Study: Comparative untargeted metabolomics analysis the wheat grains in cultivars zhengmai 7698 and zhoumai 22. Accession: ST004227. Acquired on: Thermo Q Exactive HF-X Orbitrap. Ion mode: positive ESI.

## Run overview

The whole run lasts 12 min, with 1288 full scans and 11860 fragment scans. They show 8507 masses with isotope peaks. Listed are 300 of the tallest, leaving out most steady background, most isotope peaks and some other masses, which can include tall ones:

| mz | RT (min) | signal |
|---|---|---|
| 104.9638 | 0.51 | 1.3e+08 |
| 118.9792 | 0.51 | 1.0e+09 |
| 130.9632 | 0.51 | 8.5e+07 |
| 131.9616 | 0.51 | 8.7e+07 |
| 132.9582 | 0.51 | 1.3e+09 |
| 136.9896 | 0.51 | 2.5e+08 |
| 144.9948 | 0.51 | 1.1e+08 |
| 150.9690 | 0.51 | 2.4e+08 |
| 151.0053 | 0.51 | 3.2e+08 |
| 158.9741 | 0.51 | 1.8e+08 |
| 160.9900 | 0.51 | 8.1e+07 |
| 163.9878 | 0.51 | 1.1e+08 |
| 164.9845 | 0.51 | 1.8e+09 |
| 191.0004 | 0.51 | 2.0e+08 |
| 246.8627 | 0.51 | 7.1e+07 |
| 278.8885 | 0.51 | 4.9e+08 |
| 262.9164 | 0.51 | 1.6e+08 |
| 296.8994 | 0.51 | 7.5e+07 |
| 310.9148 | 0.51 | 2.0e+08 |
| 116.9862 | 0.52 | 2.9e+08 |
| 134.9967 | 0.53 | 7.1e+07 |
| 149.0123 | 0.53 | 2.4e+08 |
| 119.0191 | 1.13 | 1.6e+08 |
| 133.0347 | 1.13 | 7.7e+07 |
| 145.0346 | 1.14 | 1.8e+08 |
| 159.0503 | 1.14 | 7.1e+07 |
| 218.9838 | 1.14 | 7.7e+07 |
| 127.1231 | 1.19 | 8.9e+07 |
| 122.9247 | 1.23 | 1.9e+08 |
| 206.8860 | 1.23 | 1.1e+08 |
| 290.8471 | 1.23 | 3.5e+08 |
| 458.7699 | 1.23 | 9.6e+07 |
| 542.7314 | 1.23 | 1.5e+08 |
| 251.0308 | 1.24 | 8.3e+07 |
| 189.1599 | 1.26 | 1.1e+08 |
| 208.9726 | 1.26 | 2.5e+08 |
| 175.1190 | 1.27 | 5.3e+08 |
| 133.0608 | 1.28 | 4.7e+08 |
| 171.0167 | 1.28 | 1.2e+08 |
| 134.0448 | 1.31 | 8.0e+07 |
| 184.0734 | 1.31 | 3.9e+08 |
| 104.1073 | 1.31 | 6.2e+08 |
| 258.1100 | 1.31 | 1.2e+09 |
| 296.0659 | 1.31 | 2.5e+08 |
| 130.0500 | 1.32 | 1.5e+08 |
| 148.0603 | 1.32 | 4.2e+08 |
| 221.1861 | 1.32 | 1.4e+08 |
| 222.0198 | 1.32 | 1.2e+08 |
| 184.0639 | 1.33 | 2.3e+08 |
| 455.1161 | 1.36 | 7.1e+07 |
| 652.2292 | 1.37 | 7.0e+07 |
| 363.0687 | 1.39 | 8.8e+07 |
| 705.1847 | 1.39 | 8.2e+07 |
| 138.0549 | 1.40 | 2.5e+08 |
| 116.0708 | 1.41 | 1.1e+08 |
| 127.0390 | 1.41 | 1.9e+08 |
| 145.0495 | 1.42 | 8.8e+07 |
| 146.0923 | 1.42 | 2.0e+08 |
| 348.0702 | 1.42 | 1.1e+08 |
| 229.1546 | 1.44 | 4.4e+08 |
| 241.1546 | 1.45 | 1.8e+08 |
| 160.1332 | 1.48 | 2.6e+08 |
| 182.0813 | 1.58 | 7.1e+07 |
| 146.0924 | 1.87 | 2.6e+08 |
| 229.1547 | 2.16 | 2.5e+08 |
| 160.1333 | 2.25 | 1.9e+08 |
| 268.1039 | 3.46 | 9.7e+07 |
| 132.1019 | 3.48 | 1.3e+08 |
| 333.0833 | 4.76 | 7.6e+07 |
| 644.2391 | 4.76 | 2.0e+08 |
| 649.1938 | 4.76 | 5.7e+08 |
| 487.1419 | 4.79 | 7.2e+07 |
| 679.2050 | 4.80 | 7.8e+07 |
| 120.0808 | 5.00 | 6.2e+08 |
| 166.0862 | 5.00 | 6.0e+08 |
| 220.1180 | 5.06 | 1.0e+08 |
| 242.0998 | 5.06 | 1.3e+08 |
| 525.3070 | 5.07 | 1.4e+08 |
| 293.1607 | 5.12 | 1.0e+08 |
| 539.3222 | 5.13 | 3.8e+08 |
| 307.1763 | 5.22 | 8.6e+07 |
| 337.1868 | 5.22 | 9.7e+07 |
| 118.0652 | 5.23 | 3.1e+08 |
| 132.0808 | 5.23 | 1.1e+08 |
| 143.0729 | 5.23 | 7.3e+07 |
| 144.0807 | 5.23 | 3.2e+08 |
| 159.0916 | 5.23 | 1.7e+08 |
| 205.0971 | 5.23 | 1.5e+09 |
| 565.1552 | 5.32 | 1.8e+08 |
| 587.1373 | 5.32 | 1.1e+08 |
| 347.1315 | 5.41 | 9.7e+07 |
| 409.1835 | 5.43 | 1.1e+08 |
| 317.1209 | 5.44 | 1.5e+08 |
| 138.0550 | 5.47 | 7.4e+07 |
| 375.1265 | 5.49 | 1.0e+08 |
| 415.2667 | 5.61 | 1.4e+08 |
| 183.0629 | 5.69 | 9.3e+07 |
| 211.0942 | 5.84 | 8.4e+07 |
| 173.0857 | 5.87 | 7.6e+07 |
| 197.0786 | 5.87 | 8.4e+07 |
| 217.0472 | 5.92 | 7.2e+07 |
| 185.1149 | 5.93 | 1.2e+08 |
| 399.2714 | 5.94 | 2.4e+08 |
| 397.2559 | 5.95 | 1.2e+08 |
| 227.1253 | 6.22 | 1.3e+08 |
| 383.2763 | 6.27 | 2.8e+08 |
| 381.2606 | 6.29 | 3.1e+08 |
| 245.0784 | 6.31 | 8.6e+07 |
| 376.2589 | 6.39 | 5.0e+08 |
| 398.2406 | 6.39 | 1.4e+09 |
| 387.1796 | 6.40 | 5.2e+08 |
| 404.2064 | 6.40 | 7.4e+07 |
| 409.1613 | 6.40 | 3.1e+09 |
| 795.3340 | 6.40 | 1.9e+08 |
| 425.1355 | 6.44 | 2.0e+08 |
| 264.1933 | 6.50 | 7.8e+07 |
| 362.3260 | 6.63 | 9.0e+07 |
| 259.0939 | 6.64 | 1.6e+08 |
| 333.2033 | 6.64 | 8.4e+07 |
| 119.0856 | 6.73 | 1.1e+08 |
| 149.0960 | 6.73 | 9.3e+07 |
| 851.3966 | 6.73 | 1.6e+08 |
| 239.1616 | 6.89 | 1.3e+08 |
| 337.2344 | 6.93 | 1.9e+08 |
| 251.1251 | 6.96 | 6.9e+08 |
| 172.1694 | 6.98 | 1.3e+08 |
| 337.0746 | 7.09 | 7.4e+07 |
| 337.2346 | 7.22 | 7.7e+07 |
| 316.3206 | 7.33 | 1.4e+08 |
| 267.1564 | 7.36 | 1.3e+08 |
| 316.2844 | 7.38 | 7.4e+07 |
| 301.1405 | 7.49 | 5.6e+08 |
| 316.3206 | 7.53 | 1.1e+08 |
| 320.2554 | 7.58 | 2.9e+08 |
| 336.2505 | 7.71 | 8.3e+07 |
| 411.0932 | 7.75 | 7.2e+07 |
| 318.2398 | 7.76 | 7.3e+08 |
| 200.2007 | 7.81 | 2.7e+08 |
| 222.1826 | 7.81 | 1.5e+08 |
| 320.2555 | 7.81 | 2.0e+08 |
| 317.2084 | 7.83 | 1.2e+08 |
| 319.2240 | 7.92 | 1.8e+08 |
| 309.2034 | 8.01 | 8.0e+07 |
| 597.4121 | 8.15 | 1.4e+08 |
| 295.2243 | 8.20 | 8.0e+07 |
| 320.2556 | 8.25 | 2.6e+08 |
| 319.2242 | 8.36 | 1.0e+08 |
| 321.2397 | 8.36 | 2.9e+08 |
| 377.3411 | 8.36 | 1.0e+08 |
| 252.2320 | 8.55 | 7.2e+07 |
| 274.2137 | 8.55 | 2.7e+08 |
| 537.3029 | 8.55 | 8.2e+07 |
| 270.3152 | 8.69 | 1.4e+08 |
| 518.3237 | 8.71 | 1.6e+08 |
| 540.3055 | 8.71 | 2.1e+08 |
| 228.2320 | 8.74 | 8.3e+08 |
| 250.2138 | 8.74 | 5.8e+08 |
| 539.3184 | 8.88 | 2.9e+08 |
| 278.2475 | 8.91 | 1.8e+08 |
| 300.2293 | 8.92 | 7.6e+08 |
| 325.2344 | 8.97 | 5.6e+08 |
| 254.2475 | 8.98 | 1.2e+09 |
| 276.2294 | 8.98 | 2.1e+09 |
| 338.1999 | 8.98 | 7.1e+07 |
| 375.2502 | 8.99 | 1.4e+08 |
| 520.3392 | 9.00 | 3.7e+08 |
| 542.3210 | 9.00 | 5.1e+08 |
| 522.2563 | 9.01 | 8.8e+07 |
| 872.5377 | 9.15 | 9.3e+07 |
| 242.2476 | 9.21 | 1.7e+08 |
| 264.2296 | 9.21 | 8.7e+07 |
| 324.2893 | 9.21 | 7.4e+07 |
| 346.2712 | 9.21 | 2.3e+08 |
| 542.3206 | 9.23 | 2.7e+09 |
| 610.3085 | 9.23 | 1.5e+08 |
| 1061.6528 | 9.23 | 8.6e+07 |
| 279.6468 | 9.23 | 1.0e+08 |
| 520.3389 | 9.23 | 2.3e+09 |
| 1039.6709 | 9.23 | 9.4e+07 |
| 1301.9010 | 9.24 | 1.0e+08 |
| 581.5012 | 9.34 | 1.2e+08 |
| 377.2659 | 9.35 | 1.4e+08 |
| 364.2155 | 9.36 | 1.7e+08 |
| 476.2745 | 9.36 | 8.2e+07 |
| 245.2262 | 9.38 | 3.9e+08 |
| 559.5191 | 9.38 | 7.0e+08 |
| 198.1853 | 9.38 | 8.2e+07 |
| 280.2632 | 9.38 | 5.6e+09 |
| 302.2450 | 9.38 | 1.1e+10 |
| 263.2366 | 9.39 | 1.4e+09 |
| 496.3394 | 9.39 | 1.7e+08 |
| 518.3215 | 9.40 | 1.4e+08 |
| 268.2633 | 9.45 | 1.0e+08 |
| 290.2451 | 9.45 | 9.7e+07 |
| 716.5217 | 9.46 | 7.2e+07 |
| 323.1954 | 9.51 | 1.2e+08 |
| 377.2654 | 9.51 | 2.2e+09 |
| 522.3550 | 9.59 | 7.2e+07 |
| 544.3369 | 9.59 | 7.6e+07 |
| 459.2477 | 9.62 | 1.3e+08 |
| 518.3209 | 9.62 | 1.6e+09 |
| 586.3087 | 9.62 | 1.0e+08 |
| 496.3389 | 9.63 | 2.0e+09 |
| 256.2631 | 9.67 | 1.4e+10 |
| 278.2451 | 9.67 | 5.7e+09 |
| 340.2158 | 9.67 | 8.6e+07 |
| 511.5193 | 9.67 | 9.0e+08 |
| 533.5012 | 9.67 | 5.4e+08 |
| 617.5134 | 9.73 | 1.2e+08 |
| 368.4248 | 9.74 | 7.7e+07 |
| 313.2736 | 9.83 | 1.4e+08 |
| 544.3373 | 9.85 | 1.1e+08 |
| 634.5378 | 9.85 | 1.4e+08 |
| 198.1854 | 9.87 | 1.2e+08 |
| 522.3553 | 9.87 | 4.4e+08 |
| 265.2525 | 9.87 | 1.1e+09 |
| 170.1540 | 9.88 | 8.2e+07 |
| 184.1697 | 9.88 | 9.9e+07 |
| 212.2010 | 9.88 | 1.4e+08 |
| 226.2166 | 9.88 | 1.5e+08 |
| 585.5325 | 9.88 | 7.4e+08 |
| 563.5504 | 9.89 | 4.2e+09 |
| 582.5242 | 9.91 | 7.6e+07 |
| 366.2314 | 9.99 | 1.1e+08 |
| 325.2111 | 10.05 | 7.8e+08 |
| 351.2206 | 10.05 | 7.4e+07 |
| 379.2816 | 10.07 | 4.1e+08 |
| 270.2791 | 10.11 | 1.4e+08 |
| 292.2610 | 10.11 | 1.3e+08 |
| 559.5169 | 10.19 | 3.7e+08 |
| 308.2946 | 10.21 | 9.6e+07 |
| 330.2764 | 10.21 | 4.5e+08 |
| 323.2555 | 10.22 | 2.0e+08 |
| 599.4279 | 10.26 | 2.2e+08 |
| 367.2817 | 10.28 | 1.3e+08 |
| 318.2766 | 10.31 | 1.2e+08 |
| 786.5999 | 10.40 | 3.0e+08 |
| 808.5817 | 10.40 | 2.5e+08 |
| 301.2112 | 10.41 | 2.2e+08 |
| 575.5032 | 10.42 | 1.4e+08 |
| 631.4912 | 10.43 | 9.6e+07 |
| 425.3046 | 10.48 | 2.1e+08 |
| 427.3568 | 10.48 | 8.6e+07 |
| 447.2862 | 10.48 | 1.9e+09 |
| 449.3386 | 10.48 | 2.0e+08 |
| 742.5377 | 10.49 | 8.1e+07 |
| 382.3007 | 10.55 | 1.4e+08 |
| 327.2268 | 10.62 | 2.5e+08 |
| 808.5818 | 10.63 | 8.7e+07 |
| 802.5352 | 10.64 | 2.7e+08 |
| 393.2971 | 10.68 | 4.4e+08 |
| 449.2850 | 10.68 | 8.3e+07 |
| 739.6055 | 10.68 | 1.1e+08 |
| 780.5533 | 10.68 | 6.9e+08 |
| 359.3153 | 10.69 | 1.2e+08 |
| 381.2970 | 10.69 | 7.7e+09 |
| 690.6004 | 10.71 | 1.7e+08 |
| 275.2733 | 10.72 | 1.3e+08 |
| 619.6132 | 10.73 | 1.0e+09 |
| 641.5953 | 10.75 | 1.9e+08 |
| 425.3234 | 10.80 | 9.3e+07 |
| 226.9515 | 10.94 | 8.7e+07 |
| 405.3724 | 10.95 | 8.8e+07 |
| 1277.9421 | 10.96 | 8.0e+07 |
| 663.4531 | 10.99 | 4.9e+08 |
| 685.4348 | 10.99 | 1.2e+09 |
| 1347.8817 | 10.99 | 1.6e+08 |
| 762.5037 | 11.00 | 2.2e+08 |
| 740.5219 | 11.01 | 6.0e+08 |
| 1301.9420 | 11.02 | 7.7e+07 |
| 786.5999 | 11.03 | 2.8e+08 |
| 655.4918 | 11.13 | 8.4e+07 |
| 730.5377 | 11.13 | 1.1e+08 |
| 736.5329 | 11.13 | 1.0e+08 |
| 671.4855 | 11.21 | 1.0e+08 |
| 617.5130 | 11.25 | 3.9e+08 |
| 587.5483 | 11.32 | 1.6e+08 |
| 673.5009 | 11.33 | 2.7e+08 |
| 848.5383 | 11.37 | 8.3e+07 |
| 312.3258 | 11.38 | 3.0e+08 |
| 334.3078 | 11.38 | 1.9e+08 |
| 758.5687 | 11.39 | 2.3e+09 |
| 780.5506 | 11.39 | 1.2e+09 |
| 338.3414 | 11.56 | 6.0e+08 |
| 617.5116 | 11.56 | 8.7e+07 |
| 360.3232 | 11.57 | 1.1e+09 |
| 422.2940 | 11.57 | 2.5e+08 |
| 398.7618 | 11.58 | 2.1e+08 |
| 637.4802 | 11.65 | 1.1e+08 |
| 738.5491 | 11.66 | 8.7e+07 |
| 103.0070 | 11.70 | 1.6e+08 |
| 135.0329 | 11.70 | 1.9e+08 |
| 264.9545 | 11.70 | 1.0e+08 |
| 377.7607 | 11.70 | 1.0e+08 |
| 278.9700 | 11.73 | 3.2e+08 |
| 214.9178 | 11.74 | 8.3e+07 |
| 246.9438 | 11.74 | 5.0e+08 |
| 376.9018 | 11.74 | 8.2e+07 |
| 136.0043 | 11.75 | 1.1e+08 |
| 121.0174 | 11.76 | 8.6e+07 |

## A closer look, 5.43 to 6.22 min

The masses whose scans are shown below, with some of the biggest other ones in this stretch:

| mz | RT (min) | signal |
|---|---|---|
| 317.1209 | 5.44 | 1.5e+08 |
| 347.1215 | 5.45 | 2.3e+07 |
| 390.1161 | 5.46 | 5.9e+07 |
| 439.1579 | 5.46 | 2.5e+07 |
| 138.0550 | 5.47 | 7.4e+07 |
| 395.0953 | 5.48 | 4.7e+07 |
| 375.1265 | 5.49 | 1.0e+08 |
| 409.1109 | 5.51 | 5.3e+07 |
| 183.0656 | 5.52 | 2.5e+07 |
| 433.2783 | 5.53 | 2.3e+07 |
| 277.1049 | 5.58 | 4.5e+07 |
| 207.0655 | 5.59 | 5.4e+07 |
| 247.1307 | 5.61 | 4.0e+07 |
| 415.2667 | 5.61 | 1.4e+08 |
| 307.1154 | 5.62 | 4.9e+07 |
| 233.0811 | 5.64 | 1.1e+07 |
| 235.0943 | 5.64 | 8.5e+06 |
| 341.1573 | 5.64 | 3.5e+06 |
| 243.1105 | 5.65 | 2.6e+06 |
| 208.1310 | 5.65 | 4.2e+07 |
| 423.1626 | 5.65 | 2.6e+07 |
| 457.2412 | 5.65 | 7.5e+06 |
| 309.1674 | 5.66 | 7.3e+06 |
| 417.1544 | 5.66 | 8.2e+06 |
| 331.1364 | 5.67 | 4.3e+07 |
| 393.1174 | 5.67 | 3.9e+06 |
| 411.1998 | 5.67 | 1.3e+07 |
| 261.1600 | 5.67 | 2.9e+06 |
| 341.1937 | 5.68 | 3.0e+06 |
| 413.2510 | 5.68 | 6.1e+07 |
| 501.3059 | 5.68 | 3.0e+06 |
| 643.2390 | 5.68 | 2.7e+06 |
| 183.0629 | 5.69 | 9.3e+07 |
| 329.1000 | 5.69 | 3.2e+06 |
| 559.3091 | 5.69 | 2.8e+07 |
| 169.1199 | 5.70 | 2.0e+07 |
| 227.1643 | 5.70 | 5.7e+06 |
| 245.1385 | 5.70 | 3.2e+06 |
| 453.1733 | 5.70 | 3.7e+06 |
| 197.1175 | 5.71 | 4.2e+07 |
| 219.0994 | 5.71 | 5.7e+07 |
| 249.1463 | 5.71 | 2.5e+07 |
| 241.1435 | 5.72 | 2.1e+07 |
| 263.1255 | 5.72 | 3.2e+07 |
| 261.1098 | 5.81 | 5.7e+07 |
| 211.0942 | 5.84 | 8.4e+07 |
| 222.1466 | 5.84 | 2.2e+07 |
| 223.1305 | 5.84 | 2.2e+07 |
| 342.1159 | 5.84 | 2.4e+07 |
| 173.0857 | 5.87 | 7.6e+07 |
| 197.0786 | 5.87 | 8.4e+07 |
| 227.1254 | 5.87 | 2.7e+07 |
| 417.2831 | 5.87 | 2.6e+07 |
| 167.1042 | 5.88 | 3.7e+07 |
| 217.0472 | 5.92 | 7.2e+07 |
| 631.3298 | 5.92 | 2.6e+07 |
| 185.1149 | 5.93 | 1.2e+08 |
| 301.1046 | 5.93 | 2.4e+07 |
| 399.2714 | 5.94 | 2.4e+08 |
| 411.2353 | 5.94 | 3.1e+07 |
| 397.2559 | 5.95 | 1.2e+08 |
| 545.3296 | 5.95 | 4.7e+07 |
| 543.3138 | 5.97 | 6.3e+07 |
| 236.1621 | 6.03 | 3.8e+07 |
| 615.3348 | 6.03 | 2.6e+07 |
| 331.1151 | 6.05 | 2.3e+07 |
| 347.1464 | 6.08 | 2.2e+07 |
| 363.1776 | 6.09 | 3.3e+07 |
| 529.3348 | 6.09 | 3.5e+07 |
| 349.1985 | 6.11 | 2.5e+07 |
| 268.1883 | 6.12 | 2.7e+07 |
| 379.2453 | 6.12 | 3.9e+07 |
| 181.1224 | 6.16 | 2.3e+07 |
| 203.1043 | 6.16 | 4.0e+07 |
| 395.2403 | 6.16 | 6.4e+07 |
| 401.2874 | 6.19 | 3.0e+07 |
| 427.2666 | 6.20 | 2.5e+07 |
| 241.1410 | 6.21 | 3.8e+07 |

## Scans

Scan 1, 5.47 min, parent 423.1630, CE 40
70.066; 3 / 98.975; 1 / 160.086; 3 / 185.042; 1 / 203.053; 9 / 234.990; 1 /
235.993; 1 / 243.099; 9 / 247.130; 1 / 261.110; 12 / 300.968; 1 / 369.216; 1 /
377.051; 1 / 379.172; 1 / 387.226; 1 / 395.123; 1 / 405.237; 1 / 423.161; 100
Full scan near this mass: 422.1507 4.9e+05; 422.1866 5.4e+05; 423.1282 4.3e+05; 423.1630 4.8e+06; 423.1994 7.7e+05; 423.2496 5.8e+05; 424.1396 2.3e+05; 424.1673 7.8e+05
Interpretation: Neutral losses: C6H10O5 to 261.110, C6H12O6 to 243.099. Small ions: 70.066 C4H8N+.

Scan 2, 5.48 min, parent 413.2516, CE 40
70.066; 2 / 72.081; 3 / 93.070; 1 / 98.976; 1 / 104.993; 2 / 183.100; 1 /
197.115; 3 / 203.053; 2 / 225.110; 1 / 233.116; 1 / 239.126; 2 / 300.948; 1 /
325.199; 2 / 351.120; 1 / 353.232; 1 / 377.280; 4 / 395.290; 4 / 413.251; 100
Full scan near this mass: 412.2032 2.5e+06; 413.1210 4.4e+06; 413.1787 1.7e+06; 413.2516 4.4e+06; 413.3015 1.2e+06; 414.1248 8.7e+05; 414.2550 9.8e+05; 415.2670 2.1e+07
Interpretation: Small ions: 93.070 C7H9+, 72.081 C4H10N+, 70.066 C4H8N+. The spectrum may be mixed.

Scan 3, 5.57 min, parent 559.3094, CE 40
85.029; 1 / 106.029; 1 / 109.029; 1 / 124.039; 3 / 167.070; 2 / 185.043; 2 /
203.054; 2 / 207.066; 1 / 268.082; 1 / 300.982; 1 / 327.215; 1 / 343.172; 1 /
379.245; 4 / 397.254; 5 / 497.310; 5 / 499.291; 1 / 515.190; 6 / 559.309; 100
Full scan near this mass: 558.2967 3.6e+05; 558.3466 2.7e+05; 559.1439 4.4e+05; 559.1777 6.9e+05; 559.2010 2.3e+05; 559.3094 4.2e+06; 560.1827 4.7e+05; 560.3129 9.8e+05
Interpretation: Neutral losses: C2H4O2 to 499.291. Small ions: 109.029 C6H5O2+, 85.029 C4H5O2+.

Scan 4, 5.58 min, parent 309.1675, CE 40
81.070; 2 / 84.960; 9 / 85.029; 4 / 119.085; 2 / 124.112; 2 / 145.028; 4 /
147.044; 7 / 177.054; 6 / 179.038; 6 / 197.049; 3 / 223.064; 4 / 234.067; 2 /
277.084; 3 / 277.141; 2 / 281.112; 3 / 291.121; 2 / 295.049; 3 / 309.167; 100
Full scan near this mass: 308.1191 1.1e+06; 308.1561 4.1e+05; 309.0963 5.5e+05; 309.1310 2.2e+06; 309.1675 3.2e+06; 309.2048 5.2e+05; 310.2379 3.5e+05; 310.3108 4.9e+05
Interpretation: Ion formula C15H26NaO5+; adduct and structure open. A better scan would help confirm this. The spectrum may be mixed.

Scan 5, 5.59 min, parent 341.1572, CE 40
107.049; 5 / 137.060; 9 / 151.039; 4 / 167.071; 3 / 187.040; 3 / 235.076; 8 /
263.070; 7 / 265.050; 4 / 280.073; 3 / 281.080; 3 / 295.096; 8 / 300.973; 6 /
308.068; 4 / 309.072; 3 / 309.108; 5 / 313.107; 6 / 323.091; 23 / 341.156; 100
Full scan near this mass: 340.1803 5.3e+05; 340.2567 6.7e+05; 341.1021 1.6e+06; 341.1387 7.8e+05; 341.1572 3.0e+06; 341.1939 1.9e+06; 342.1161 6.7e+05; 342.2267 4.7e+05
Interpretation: Likely calcium adduct ion: CaC15H29N2O2S+. The spectrum may be mixed.

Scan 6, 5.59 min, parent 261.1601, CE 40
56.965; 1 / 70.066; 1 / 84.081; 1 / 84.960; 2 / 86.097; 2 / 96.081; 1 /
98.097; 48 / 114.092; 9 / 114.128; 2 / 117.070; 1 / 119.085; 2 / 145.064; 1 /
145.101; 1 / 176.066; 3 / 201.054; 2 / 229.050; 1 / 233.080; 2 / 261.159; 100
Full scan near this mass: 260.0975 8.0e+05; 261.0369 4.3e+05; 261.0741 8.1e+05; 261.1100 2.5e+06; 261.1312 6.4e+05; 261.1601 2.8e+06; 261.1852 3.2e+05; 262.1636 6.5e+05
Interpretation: Ion C15H21N2O2+, likely [M+H]+ of C15H20N2O2; structure open. A better scan would help confirm this. The spectrum may be mixed.
Fragment ions:
- m/z 261.159 C15H21N2O2+ precursor
- m/z 114.128 C7H16N+
- m/z 114.092 C6H12NO+
- m/z 98.097 C6H12N+
- m/z 86.097 C5H12N+

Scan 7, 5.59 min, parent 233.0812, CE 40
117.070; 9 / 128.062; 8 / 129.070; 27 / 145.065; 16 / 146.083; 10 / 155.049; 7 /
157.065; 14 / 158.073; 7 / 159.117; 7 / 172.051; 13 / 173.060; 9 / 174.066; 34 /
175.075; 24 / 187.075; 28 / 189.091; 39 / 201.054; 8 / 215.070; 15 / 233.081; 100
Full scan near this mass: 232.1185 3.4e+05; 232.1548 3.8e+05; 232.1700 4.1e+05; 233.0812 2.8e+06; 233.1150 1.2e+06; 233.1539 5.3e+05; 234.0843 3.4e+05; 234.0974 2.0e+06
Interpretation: Ion C13H13O4+, likely [M+H]+ of C13H12O4; structure open.
Fragment ions:
- m/z 233.081 C13H13O4+ precursor
- m/z 201.054 C12H9O3+ (CH4O lost)
- m/z 189.091 C12H13O2+ (CO2 lost)
- m/z 175.075 C11H11O2+ (C2H2O2 lost)
- m/z 173.060 C11H9O2+ (C2H4O2 lost)
- m/z 172.051 C11H8O2+•
- m/z 158.073 C11H10O+•
- m/z 157.065 C11H9O+ (C2H4O3 lost)
- m/z 155.049 C11H7O+ (C2H6O3 lost)
- m/z 145.065 C10H9O+ (C3H4O3 lost)
- m/z 129.070 C10H9+
- m/z 128.062 C10H8+•
- m/z 117.070 C9H9+

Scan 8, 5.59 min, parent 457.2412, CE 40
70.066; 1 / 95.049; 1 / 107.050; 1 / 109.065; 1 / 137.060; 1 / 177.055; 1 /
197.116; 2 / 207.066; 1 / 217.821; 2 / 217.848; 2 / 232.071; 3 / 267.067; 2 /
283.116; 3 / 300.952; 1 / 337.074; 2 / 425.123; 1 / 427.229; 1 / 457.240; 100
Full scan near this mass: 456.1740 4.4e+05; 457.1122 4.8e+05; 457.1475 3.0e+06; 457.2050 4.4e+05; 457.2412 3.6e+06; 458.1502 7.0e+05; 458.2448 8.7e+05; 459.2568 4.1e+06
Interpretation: Small ions: 109.065 C7H9O+, 107.050 C7H7O+, 95.049 C6H7O+, 70.066 C4H8N+. The spectrum may be mixed.

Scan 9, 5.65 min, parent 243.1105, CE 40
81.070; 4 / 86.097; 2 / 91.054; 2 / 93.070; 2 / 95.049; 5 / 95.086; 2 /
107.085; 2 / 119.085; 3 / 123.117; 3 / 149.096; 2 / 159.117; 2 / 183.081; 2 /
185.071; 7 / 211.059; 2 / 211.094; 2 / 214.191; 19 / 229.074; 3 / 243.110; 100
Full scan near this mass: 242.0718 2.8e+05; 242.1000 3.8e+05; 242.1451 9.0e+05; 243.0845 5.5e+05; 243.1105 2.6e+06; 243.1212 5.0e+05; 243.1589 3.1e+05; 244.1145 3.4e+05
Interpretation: Ion formula probably C12H16N2NaO2+. Another ion of the same compound would help confirm this.

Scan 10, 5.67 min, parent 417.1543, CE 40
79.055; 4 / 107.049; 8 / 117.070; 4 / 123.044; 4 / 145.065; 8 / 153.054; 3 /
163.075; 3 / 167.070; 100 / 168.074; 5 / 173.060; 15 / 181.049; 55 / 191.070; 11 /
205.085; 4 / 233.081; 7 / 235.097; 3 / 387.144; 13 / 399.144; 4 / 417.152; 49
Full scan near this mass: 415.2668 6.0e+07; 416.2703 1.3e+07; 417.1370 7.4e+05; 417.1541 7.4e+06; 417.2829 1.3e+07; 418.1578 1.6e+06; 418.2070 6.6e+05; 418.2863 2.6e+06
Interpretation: Ion formula C22H25O8+; adduct and structure open.
Fragment ions:
- m/z 417.152 C22H25O8+ precursor
- m/z 399.144 C22H23O7+ (H2O lost)
- m/z 387.144 C21H23O7+ (CH2O lost)
- m/z 233.081 C13H13O4+
- m/z 191.070 C11H11O3+
- m/z 181.049 C9H9O4+
- m/z 173.060 C11H9O2+
- m/z 167.070 C9H11O3+
- m/z 145.065 C10H9O+
- m/z 117.070 C9H9+
- m/z 107.049 C7H7O+
Structure candidates for C22H26O9 [M+H-H2O]+, most likely first:
- Ciwujiatone, COc1cc(C(=O)C2COC(c3cc(OC)c(O)c(OC)c3)C2CO)cc(OC)c1O (0.34)
- not listed (0.66)

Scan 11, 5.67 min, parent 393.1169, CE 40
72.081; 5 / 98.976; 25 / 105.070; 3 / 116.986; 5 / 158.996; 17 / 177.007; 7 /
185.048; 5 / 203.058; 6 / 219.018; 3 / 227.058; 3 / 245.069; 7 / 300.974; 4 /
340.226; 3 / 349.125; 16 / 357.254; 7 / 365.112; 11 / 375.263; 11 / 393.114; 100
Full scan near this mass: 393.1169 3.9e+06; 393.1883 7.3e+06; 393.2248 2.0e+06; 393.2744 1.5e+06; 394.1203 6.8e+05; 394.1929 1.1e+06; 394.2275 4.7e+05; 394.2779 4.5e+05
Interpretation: Small ions: 105.070 C8H9+, 72.081 C4H10N+. The spectrum may be mixed.

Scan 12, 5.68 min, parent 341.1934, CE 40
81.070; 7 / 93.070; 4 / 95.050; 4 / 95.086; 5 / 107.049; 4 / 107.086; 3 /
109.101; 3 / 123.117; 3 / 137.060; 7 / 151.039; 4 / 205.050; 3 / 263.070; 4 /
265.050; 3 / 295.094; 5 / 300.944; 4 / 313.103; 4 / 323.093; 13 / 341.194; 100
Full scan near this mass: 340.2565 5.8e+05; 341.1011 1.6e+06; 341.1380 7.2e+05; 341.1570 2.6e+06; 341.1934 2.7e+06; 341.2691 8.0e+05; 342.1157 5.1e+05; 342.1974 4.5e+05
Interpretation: Ion formula probably C16H30NaO6+. The call may need more than this one scan. The spectrum may be mixed.

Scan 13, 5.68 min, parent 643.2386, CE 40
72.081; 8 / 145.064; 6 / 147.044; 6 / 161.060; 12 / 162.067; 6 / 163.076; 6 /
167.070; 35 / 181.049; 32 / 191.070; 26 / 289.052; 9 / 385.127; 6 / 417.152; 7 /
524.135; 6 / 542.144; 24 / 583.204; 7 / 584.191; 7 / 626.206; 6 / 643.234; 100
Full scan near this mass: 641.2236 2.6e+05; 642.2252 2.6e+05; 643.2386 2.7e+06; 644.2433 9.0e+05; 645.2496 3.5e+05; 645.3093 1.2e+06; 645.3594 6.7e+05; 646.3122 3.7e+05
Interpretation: Small ions: 72.081 C4H10N+.

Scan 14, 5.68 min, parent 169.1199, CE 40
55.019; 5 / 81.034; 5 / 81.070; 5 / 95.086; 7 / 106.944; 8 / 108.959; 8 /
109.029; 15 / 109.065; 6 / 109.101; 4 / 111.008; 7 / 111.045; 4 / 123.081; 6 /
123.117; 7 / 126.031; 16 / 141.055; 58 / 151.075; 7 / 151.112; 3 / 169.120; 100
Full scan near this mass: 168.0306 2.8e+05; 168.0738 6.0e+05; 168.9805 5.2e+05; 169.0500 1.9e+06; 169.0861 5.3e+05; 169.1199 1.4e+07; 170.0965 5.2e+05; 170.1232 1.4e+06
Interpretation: Small ions: 123.081 C8H11O+, 109.065 C7H9O+, 95.086 C7H11+.

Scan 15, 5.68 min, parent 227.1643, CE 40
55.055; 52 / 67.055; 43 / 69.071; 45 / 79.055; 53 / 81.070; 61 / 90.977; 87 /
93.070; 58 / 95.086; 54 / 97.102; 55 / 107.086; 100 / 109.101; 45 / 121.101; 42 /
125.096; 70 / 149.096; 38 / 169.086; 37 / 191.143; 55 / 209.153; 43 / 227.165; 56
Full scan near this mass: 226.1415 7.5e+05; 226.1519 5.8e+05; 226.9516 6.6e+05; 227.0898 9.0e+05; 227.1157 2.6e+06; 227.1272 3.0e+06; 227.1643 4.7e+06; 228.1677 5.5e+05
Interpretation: Ion C13H23O3+, likely [M+H]+ of C13H22O3; structure open. The spectrum may be mixed.
Fragment ions:
- m/z 227.165 C13H23O3+ precursor
- m/z 209.153 C13H21O2+ (H2O lost)
- m/z 191.143 C13H19O+ (2 H2O lost)
- m/z 169.086 C9H13O3+ (C4H10 lost)
- m/z 149.096 C10H13O+
- m/z 125.096 C8H13O+
- m/z 121.101 C9H13+
- m/z 109.101 C8H13+
- m/z 107.086 C8H11+
- m/z 97.102 C7H13+
- m/z 95.086 C7H11+
- m/z 93.070 C7H9+
- m/z 81.070 C6H9+
- m/z 79.055 C6H7+
- m/z 69.071 C5H9+
- m/z 67.055 C5H7+
- m/z 55.055 C4H7+

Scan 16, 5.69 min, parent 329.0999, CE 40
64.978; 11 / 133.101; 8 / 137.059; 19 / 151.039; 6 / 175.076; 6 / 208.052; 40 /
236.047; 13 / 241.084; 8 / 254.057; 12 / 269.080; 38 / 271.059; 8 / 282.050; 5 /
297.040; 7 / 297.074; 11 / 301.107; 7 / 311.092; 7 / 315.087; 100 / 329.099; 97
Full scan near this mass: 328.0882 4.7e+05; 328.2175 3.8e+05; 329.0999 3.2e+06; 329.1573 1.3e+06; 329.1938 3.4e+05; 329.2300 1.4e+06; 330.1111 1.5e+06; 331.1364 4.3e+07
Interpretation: Neutral losses: C2H4O2 to 269.080. The spectrum may be mixed.

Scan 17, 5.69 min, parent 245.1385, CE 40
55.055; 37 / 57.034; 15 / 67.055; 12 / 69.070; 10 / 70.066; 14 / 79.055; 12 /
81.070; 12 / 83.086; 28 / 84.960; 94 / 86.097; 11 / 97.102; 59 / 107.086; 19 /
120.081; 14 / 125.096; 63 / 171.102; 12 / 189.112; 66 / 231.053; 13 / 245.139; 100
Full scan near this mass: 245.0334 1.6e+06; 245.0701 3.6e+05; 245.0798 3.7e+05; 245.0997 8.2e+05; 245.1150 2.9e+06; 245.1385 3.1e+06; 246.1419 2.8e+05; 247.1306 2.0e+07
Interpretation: Small ions: 125.096 C8H13O+, 120.081 C8H10N+, 107.086 C8H11+, 97.102 C7H13+, 86.097 C5H12N+, 83.086 C6H11+, 81.070 C6H9+, 79.055 C6H7+, 70.066 C4H8N+, 69.070 C5H9+, 67.055 C5H7+, 57.034 C3H5O+, 55.055 C4H7+. The spectrum may be mixed.

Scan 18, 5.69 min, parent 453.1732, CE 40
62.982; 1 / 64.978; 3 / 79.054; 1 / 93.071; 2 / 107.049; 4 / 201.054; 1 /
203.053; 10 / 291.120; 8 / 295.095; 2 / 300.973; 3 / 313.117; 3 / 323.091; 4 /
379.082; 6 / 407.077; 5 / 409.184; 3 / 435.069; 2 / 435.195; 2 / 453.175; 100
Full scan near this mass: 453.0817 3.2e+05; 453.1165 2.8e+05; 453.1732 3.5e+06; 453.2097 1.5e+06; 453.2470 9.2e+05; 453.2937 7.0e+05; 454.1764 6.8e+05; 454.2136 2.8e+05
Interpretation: Ion formula probably C20H30NaO10+. The spectrum may be mixed.
Fragment ions:
- m/z 453.175 C20H30NaO10+ precursor
- m/z 409.184 C19H30NaO8+ (CO2 lost)
- m/z 291.120 C14H20NaO5+
- m/z 203.053 C6H12NaO6+
- m/z 201.054 C12H9O3+
- m/z 107.049 C7H7O+
- m/z 93.071 C7H9+
- m/z 79.054 C6H7+
Structure candidates for C20H30O10 [M+Na]+, most likely first:
- CC=C1C(OC2OC(CO)C(O)C(O)C2O)OC=C(C(C)=O)C1CC(=O)OCCC (0.11)
- not listed (0.89)

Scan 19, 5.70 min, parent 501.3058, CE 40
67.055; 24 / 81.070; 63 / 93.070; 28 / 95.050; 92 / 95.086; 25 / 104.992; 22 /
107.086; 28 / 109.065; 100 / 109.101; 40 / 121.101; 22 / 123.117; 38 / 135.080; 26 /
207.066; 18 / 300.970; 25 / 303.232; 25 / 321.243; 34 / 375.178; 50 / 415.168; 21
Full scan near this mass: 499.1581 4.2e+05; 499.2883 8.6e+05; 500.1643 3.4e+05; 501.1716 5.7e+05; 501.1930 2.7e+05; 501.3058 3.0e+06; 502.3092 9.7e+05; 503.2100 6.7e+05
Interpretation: Ion C26H45O9+, likely [M+H]+ of C26H44O9; structure open.
Fragment ions:
- m/z 321.243 C20H33O3+
- m/z 303.232 C20H31O2+
- m/z 207.066 C11H11O4+
- m/z 135.080 C9H11O+
- m/z 123.117 C9H15+
- m/z 121.101 C9H13+
- m/z 109.101 C8H13+
- m/z 109.065 C7H9O+
- m/z 107.086 C8H11+
- m/z 95.086 C7H11+
- m/z 95.050 C6H7O+
- m/z 93.070 C7H9+
- m/z 81.070 C6H9+
- m/z 67.055 C5H7+

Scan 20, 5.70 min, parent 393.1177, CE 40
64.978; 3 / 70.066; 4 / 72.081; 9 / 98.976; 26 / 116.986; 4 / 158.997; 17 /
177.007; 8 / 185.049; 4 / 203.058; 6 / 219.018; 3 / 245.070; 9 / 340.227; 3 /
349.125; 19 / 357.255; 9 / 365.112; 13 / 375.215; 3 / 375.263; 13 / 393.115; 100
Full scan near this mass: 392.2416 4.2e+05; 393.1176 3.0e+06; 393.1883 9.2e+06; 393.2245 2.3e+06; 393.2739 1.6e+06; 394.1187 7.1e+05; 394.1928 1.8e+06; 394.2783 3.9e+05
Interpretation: Small ions: 72.081 C4H10N+, 70.066 C4H8N+. The spectrum may be mixed.

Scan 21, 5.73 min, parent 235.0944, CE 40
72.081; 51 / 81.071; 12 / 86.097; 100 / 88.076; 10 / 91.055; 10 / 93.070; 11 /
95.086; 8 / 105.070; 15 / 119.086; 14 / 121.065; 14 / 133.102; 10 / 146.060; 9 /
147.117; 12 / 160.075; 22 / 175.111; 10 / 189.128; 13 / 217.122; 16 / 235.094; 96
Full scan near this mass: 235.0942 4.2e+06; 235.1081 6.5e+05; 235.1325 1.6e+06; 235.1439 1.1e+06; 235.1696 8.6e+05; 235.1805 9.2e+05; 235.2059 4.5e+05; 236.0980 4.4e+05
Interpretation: Small ions: 147.117 C11H15+, 133.102 C10H13+, 119.086 C9H11+, 105.070 C8H9+, 95.086 C7H11+, 93.070 C7H9+, 91.055 C7H7+, 88.076 C4H10NO+, 86.097 C5H12N+, 81.071 C6H9+, 72.081 C4H10N+. The spectrum may be mixed.

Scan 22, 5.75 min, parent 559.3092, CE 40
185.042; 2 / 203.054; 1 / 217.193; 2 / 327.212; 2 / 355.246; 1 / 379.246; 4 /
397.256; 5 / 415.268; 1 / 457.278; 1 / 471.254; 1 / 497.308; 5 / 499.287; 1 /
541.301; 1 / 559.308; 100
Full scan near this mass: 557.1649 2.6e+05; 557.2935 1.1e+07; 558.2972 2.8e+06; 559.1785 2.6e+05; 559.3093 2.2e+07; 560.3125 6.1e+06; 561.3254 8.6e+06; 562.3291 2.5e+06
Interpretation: Ion formula probably C26H48NaO11+.
Fragment ions:
- m/z 559.308 C26H48NaO11+ precursor
- m/z 541.301 C26H46NaO10+ (H2O lost)
- m/z 497.308 C25H46NaO8+ (CH2O3 lost)
- m/z 457.278 C22H42NaO8+
- m/z 397.256 C20H38NaO6+
- m/z 379.246 C20H36NaO5+
- m/z 355.246 C18H36NaO5+
- m/z 203.054 C6H12NaO6+
- m/z 185.042 C6H10NaO5+

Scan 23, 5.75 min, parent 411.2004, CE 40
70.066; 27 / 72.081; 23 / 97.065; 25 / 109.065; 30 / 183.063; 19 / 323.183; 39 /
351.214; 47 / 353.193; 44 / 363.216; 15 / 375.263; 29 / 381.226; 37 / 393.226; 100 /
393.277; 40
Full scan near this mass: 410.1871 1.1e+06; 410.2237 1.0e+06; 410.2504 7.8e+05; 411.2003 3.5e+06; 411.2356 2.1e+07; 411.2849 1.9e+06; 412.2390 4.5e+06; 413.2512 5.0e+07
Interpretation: Small ions: 109.065 C7H9O+, 97.065 C6H9O+, 72.081 C4H10N+, 70.066 C4H8N+. The spectrum may be mixed.

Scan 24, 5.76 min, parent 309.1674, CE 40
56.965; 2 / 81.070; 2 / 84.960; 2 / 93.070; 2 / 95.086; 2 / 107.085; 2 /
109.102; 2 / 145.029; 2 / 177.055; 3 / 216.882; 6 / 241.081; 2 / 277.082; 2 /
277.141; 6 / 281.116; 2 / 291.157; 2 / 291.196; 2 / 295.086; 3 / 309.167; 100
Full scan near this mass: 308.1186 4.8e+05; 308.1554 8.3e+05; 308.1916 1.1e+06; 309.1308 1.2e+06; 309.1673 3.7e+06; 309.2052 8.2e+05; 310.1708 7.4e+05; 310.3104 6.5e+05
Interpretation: Ion C15H26NaO5+, likely [M+Na]+ of C15H26O5; structure open. A better scan would help confirm this.
Fragment ions:
- m/z 309.167 C15H26NaO5+ precursor
- m/z 291.157 C15H24NaO4+ (H2O lost)
- m/z 277.141 C14H22NaO4+ (CH4O lost)
- m/z 109.102 C8H13+
- m/z 107.085 C8H11+
- m/z 95.086 C7H11+
- m/z 93.070 C7H9+
- m/z 81.070 C6H9+

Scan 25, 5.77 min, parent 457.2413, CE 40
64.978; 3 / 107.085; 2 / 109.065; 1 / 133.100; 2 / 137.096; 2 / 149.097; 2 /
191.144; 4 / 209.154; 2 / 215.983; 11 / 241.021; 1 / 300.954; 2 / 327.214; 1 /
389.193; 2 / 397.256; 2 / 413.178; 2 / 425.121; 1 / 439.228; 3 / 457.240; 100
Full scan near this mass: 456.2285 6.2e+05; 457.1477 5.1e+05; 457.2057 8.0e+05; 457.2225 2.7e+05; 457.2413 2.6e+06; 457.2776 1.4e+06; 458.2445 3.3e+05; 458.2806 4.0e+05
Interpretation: Small ions: 149.097 C10H13O+, 137.096 C9H13O+, 107.085 C8H11+. The spectrum may be mixed.

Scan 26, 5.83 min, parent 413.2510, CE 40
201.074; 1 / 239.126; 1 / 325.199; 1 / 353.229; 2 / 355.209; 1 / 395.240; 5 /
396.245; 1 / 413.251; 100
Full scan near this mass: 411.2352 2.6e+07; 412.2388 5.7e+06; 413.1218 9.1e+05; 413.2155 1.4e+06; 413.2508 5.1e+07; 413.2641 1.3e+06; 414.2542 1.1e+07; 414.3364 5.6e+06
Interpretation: Ion C20H38NaO7+, likely [M+Na]+ of C20H38O7; structure open.
Fragment ions:
- m/z 413.251 C20H38NaO7+ precursor
- m/z 395.240 C20H36NaO6+ (H2O lost)
- m/z 355.209 C17H32NaO6+ (C3H6O lost)
- m/z 353.229 C18H34NaO5+ (C2H4O2 lost)
- m/z 325.199 C16H30NaO5+ (C4H8O2 lost)
- m/z 239.126 C11H20NaO4+
- m/z 201.074 C7H14NaO5+

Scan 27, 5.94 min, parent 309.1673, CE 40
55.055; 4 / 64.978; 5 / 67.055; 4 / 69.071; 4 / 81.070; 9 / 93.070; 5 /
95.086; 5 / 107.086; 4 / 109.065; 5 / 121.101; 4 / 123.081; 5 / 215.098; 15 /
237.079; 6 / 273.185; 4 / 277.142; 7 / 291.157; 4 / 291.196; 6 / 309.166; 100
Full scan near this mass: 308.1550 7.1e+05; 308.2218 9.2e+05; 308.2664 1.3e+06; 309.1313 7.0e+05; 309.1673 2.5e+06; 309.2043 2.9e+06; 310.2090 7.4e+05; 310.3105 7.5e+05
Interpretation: Neutral losses: CH4O to 277.142. Small ions: 121.101 C9H13+, 109.065 C7H9O+, 107.086 C8H11+, 95.086 C7H11+, 93.070 C7H9+, 81.070 C6H9+, 69.071 C5H9+, 67.055 C5H7+, 55.055 C4H7+. The spectrum may be mixed.

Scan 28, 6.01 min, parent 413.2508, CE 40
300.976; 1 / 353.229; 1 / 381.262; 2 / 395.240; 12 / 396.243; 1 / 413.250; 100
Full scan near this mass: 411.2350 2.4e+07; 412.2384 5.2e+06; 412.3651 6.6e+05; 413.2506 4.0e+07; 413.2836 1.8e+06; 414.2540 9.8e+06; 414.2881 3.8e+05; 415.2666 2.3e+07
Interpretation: Ion C20H38NaO7+, likely [M+Na]+ of C20H38O7; structure open.
Fragment ions:
- m/z 413.250 C20H38NaO7+ precursor
- m/z 395.240 C20H36NaO6+ (H2O lost)
- m/z 353.229 C18H34NaO5+ (C2H4O2 lost)

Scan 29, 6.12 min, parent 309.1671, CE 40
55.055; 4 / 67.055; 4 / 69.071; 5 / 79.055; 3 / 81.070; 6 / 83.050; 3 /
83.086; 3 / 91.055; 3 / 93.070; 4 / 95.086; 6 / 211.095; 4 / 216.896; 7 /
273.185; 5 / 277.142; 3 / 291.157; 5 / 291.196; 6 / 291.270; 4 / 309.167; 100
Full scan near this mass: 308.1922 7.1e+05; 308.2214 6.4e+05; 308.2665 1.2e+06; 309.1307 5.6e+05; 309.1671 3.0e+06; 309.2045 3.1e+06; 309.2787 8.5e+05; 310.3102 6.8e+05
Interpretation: Ion C15H26NaO5+, likely [M+Na]+ of C15H26O5; structure open. A better scan would help confirm this. The spectrum may be mixed.
Fragment ions:
- m/z 309.167 C15H26NaO5+ precursor
- m/z 291.157 C15H24NaO4+ (H2O lost)
- m/z 277.142 C14H22NaO4+ (CH4O lost)
- m/z 211.095 C9H16NaO4+ (C6H10O lost)
- m/z 95.086 C7H11+
- m/z 93.070 C7H9+
- m/z 91.055 C7H7+
- m/z 83.086 C6H11+
- m/z 83.050 C5H7O+
- m/z 81.070 C6H9+
- m/z 79.055 C6H7+
- m/z 69.071 C5H9+
- m/z 67.055 C5H7+
- m/z 55.055 C4H7+

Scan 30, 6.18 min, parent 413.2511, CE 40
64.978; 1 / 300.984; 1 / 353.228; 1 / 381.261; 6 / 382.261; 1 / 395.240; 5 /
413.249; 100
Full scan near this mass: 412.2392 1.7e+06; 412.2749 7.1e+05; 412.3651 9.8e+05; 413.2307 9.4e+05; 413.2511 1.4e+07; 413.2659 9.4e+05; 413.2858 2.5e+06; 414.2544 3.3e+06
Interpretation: Neutral losses: H2O to 395.240. Formula candidates: C20H38NaO7+, score 0.57; C26H37O2S+, score 0.12. The first would be C20H38O7 as [M+Na]+.

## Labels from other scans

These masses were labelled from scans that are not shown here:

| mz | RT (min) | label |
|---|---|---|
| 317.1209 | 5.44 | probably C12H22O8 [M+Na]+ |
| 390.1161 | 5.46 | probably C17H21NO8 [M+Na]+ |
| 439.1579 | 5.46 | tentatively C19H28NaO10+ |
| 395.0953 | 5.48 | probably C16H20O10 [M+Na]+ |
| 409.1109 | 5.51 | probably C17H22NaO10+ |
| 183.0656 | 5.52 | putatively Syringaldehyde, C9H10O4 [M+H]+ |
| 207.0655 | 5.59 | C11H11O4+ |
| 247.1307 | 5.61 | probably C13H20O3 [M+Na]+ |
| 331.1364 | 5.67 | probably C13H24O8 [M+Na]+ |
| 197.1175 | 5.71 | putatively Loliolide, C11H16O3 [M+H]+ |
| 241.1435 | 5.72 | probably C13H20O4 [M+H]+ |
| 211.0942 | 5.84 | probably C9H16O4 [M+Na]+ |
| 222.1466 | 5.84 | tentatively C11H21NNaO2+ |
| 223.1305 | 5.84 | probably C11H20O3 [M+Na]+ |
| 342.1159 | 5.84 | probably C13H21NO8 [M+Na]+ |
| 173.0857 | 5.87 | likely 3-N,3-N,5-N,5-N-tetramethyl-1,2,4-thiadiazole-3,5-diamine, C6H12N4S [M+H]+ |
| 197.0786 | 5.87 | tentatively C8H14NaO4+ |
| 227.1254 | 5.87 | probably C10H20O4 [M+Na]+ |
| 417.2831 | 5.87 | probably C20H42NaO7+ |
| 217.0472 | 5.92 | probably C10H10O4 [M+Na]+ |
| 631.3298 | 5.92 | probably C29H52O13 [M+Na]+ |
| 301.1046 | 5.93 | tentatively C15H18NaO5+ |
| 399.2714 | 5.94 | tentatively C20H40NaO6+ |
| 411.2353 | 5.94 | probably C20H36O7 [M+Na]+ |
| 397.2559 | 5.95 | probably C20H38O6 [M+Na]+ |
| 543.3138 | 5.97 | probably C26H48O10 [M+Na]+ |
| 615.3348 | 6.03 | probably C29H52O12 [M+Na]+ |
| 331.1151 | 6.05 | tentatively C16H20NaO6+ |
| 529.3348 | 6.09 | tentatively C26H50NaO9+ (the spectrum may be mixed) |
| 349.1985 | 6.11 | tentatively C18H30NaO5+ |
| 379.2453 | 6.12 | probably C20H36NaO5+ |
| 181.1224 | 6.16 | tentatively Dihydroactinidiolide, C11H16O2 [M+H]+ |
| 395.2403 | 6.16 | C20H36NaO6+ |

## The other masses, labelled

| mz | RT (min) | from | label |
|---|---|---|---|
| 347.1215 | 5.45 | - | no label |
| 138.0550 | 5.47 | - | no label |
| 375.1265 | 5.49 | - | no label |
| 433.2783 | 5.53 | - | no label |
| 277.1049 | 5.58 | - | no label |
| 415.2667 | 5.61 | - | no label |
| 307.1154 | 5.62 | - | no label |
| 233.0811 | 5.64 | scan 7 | probably C13H12O4 [M+H]+ |
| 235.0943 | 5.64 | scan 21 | no label |
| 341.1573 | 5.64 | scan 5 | probably a calcium adduct ion |
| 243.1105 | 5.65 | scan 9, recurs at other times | tentatively C12H16N2NaO2+ (perhaps background, or a peak's tail) |
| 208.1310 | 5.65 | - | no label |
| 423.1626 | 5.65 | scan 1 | no label |
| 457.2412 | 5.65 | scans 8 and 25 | no label |
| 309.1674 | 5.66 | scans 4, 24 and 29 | probably C15H26O5 [M+Na]+ |
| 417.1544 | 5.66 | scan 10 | C22H25O8+ |
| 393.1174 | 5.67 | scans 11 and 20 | no label |
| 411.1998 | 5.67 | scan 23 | no label |
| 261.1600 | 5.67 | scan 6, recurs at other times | probably C15H20N2O2 [M+H]+ (the spectrum may be mixed) (perhaps background, or a peak's tail) |
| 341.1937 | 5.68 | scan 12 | tentatively C16H30NaO6+ (the spectrum may be mixed) |
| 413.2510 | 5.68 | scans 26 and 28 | probably C20H38O7 [M+Na]+ |
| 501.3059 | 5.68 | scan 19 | probably C26H44O9 [M+H]+ |
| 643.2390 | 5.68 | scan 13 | no label |
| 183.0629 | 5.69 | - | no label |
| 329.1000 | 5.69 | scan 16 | no label |
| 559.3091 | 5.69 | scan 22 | tentatively C26H48NaO11+ |
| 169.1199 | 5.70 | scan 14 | no label |
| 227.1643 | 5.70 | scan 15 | probably C13H22O3 [M+H]+ (the spectrum may be mixed) |
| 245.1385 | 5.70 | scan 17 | no label |
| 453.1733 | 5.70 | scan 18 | tentatively C20H30NaO10+ (the spectrum may be mixed) |
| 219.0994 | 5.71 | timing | probably [M+Na]+ of the molecule that gives 197.1175 (putatively Loliolide) |
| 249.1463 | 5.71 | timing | probably [M+Na]+ of the molecule that gives 227.1643 (C13H22O3) |
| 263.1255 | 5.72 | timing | probably [M+Na]+ of the molecule that gives 241.1435 (C13H20O4) |
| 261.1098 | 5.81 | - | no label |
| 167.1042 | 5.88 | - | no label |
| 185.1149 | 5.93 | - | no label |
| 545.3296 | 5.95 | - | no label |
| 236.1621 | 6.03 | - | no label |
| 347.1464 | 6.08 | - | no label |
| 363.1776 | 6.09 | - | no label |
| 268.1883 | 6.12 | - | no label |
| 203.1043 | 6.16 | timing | probably [M+Na]+ of the molecule that gives 181.1224 (tentatively Dihydroactinidiolide) |
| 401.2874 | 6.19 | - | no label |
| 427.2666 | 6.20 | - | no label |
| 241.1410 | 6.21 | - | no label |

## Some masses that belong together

- At 5.70 min, 2 masses probably come from one molecule, C13H22O3: 227.1643 [M+H]+ and 249.1463 [M+Na]+.
- At 5.71 min, 2 masses probably come from one molecule, putatively Loliolide (C11H16O3): 197.1175 [M+H]+ and 219.0994 [M+Na]+.
- At 5.72 min, 2 masses probably come from one molecule, C13H20O4: 241.1435 [M+H]+ and 263.1255 [M+Na]+.
- At 6.16 min, 2 masses probably come from one molecule, tentatively Dihydroactinidiolide (C11H16O2): 181.1224 [M+H]+ and 203.1043 [M+Na]+.